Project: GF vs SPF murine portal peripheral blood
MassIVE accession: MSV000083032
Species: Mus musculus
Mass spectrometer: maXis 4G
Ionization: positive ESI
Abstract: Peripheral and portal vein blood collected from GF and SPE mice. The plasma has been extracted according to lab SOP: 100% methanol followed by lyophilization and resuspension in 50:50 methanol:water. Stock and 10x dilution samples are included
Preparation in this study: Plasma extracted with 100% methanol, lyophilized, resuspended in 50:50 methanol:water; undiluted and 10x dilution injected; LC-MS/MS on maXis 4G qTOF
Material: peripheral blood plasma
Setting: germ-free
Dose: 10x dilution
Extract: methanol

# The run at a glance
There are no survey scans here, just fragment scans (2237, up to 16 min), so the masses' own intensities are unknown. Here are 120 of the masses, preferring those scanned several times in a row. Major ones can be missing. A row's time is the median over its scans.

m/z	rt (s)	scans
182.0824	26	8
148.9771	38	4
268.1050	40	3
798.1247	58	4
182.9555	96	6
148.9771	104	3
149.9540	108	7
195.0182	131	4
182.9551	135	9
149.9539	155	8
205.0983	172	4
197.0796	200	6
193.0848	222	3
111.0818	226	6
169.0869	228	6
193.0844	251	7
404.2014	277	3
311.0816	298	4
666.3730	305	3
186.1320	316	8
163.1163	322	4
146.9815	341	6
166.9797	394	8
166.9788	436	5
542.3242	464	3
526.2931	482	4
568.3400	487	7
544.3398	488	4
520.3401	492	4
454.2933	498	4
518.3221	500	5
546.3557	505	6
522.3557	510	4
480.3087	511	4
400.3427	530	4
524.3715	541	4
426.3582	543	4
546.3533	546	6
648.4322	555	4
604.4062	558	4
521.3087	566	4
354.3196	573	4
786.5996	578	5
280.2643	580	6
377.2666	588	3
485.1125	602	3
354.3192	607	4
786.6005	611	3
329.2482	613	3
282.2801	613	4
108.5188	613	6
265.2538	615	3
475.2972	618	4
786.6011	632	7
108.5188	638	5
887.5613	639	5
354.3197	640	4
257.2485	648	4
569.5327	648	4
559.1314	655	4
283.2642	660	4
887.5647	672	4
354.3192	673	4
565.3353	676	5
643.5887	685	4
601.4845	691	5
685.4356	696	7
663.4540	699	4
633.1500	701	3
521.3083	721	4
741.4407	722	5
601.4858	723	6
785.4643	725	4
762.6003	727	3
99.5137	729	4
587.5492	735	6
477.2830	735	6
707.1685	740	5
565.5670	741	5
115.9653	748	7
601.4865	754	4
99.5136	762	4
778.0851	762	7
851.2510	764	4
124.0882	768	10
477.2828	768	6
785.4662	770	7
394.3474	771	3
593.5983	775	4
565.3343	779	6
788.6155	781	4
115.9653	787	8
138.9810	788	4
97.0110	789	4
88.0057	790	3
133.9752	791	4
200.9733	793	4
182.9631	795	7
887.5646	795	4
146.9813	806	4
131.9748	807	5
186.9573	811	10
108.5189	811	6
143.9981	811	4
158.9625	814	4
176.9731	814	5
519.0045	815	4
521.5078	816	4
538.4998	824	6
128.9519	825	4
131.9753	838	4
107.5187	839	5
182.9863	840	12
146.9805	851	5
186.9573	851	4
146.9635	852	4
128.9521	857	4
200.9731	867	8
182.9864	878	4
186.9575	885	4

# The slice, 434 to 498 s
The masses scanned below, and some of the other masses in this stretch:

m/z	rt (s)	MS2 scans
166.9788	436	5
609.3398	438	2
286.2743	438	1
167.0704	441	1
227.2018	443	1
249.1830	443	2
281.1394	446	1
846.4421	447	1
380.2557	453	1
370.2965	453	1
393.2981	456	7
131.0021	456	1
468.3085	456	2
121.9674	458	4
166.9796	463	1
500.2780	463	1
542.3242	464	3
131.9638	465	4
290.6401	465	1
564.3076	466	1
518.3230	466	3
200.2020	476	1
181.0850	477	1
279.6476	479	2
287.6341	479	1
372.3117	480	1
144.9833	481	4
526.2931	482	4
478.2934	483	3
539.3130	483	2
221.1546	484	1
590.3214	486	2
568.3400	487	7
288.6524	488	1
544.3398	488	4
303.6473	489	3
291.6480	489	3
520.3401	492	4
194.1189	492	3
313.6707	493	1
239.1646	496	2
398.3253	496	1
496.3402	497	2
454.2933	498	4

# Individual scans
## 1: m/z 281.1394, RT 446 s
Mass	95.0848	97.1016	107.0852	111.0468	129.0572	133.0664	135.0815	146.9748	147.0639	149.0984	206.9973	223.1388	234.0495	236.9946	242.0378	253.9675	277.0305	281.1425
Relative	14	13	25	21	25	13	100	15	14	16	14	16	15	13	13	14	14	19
Best ion formula, uncertain: C15H21O5+. A better scan would help confirm this.

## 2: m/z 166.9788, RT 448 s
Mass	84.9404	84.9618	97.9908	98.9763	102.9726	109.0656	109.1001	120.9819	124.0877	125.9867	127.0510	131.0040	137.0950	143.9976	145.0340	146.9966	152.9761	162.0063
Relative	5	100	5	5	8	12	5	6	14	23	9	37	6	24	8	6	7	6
Probably not a sample metabolite as such: iron adduct ion, FeC6H7O2+.

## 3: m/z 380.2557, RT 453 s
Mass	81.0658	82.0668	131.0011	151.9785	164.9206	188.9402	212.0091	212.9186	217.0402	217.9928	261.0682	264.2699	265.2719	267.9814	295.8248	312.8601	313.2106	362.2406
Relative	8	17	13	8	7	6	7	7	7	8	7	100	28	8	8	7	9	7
Composition C18H39NO5P+; not identified further. Some main peaks are unassigned, so the spectrum may be mixed.

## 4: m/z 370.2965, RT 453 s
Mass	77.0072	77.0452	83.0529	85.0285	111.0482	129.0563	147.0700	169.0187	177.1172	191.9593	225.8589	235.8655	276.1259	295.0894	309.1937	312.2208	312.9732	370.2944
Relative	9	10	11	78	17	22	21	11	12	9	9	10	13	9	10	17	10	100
Unknown.

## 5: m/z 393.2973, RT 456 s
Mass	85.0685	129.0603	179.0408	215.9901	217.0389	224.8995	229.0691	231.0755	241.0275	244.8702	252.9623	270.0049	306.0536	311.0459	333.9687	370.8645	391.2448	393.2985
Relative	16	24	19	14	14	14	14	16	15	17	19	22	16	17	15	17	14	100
Best ion formula, uncertain: C22H42NaO4+. This ion alone may not settle the call. Some main peaks are unassigned, so the spectrum may be mixed.

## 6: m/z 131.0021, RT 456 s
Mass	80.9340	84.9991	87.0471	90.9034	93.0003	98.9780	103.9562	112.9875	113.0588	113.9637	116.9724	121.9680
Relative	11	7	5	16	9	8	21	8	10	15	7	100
Likely inorganic or metal-containing ion.

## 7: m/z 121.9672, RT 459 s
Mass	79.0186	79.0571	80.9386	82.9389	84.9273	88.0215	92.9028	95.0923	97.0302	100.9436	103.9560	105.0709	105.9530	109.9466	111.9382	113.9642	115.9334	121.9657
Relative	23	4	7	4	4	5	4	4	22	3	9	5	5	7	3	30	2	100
Likely inorganic or metal-containing ion. A better scan would help confirm this.

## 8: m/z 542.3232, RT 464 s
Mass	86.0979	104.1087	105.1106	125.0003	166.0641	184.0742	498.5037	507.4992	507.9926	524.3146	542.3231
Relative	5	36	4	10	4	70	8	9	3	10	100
Fragments: 524.3146 C28H47NO6P+, 184.0742 C5H15NO4P+, 166.0641 C5H13NO3P+, 125.0003 C2H6O4P+, 86.0979 C5H12N+. LPC 20:5, C28H48NO7P, [M+H]+; lysophosphatidylcholine by its class-specific fragments. The chain is known only by its carbons and double bonds.

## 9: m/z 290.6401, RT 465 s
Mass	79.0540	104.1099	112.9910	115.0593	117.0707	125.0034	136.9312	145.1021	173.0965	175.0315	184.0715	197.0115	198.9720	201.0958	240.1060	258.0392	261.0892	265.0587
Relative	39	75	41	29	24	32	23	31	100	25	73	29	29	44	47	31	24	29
Unassigned.

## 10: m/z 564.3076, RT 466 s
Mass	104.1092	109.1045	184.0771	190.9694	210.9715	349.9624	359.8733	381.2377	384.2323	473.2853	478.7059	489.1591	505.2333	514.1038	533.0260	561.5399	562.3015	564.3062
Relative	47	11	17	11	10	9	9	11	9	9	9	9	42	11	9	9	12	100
Appears at about the same time as scan 8, and the two masses fit one molecule, C28H48NO7P, as [M+H]+ there and [M+Na]+ here. That would make the ion C28H48NNaO7P+.

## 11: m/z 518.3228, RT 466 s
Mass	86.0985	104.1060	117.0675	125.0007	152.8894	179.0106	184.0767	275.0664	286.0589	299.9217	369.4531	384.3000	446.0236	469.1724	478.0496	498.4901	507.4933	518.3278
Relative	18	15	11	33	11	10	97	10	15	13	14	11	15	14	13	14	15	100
Fragment formulas: 184.0767 C12H10NO+, 179.0106 C5H8O5P+, 125.0007 C2H6O4P+. Best ion formula, uncertain: C26H49NO7P+.

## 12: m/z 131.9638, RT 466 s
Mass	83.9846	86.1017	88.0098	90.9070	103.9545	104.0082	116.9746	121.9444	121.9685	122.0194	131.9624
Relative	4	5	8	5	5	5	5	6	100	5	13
Likely inorganic or metal-containing ion.

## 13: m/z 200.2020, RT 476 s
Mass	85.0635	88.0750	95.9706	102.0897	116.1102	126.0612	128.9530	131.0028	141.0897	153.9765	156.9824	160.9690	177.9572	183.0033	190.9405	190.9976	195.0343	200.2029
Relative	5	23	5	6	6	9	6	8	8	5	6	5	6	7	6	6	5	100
Best ion formula, uncertain: C12H26NO+. A better scan would help confirm this.

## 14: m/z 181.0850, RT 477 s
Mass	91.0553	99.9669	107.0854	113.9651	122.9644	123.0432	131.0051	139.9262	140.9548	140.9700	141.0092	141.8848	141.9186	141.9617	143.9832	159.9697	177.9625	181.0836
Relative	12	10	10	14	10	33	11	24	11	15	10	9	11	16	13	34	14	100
Mass differences fit C2H2O3 to 107.0854.

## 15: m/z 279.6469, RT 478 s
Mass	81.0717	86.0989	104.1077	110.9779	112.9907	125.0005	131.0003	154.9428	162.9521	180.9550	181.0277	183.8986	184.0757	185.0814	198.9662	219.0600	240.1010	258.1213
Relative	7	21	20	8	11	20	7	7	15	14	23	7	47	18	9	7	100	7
No confident match or formula.

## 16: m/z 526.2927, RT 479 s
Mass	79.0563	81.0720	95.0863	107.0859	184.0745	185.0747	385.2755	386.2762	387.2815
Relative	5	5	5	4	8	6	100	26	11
Assigned ions: 184.0745 C5H15NO4P+, 107.0859 C8H11+, 95.0863 C7H11+. Composition C27H45NO7P+; not identified further.

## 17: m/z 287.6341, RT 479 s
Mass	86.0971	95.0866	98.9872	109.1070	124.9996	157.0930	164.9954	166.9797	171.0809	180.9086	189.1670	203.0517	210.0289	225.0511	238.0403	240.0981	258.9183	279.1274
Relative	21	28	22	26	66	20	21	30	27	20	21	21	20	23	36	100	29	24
Unassigned.

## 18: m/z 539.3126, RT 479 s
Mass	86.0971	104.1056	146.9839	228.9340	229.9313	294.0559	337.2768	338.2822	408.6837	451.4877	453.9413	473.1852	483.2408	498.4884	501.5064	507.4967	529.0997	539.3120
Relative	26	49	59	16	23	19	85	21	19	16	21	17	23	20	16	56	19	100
Unknown.

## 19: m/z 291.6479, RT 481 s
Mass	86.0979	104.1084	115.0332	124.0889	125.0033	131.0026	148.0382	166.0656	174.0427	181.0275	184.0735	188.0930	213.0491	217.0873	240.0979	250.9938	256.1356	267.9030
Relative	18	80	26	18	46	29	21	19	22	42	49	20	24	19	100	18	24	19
Unassigned.

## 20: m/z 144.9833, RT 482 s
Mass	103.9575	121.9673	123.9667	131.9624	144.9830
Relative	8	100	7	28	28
Best ion formula, uncertain: C5H2N2NaS+. The call may need more than this one scan. Some main peaks are unassigned, so the spectrum may be mixed.

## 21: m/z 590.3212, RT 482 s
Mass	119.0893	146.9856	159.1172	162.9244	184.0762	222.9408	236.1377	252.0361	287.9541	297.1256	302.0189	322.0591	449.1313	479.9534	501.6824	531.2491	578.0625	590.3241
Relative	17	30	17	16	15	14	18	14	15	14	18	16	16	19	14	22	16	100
Fragment formulas: 531.2491 C27H41NaO7P+, 184.0762 C12H10NO+, 159.1172 C12H15+, 146.9856 C4H4O4P+. A weak lead: LPC 22:6, C30H50NO7P, [M+Na]+.

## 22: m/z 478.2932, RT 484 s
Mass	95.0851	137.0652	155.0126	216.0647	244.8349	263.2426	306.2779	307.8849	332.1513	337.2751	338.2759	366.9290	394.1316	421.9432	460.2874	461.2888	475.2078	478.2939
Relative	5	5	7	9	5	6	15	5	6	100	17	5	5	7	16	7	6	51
lysophosphatidylethanolamine; LPE 18:2; C23H44NO7P; [M+H]+.

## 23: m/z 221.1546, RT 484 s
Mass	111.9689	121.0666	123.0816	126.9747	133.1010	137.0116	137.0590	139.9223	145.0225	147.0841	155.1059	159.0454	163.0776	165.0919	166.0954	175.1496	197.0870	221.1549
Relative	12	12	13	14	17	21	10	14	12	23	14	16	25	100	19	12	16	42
Assigned product ions: 175.1496 C13H19+, 165.0919 C10H13O2+, 123.0816 C8H11O+. [M+H]+ of C14H20O2; best candidate, uncertain: 2,2,5,7,8-Pentamethyl-6-chromanol, Cc1c(C)c2c(c(C)c1O)CCC(C)(C)O2.

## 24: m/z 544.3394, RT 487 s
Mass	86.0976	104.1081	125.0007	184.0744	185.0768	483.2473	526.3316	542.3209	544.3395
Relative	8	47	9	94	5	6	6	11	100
Peaks explained: 526.3316 C28H49NO6P+, 184.0744 C5H15NO4P+, 125.0007 C2H6O4P+, 104.1081 C5H14NO+, 86.0976 C5H12N+. lysophosphatidylcholine; LPC 20:4; C28H50NO7P; [M+H]+. The chain is known only by its carbons and double bonds.

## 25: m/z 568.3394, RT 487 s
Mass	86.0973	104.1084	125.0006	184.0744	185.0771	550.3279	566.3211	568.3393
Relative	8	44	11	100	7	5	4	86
Appears at about the same time as scan 21, and together they fit one molecule, C30H50NO7P, as [M+Na]+ there and [M+H]+ here. Fragment formulas: 184.0744 C5H15NO4P+, 125.0006 C2H6O4P+, 104.1084 C5H14NO+, 86.0973 C5H12N+. Fragments are those of a lysophosphatidylcholine. Mass fits LPC 22:6, C30H50NO7P, as [M+H]+. Double-bond position and branching are not determined.

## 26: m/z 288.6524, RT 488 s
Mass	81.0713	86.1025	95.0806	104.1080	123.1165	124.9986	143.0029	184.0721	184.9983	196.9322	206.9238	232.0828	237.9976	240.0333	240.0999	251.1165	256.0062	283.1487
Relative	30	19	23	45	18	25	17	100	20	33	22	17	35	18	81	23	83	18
No annotation.

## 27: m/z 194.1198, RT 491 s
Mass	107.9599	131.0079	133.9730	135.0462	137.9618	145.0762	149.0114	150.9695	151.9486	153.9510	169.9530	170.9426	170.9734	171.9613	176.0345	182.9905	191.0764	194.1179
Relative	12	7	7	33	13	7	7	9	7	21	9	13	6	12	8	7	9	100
Mass differences fit C3H9N to 135.0462.

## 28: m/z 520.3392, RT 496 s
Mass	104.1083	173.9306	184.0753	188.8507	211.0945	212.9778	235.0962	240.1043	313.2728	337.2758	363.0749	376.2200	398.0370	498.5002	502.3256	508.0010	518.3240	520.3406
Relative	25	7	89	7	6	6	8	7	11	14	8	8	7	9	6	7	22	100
Peaks explained: 337.2758 C21H37O3+, 240.1043 C15H14NO2+, 184.0753 C5H15NO4P+, 104.1083 C5H14NO+. Composition C26H51NO7P+; not identified further.

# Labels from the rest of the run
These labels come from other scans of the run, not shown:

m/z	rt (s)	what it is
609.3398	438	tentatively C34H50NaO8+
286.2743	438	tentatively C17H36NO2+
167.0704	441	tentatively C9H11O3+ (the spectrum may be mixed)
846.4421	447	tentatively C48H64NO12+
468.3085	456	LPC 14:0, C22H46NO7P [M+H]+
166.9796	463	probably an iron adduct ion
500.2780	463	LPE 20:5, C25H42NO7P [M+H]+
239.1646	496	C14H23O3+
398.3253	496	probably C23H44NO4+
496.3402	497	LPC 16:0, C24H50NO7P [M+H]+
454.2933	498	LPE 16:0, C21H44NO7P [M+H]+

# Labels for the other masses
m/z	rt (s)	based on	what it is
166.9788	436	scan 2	probably an iron adduct ion
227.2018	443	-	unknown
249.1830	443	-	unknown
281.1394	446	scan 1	tentatively C15H21O5+
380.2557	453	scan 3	probably C18H39NO5P+ (the spectrum may be mixed)
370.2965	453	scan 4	unknown
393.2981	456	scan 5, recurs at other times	tentatively C22H42NaO4+ (the spectrum may be mixed) (perhaps background, or a peak's tail)
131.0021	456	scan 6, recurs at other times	probably an inorganic or metal-containing ion (perhaps background, or a peak's tail)
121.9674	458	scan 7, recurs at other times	probably an inorganic or metal-containing ion (perhaps background, or a peak's tail)
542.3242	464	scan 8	LPC 20:5, C28H48NO7P [M+H]+
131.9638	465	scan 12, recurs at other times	probably an inorganic or metal-containing ion (perhaps background, or a peak's tail)
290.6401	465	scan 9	unknown
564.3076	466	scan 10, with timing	probably [M+Na]+ of the molecule that gives 542.3242 (LPC 20:5)
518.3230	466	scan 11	tentatively C26H49NO7P+
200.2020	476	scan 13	tentatively C12H26NO+
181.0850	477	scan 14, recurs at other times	unknown (perhaps background, or a peak's tail)
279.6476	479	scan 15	unknown
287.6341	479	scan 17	unknown
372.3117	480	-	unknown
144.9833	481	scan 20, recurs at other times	tentatively C5H2N2NaS+ (the spectrum may be mixed) (perhaps background, or a peak's tail)
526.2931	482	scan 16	C27H45NO7P+
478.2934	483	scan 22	LPE 18:2, C23H44NO7P [M+H]+
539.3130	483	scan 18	unknown
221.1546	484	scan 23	tentatively 2,2,5,7,8-Pentamethyl-6-chromanol, C14H20O2 [M+H]+
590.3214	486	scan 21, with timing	probably [M+Na]+ of the molecule that gives 568.3400 (LPC 22:6)
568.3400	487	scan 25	LPC 22:6, C30H50NO7P [M+H]+
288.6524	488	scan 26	unknown
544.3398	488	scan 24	LPC 20:4, C28H50NO7P [M+H]+
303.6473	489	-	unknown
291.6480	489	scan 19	unknown
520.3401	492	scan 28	C26H51NO7P+
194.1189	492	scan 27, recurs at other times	unknown (perhaps background, or a peak's tail)
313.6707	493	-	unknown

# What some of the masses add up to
- At 464 s, 2 masses probably come from one molecule, LPC 20:5 (C28H48NO7P): 542.3242 [M+H]+ and 564.3076 [M+Na]+.
- At 487 s, 2 masses probably come from one molecule, LPC 22:6 (C30H50NO7P): 568.3400 [M+H]+ and 590.3214 [M+Na]+.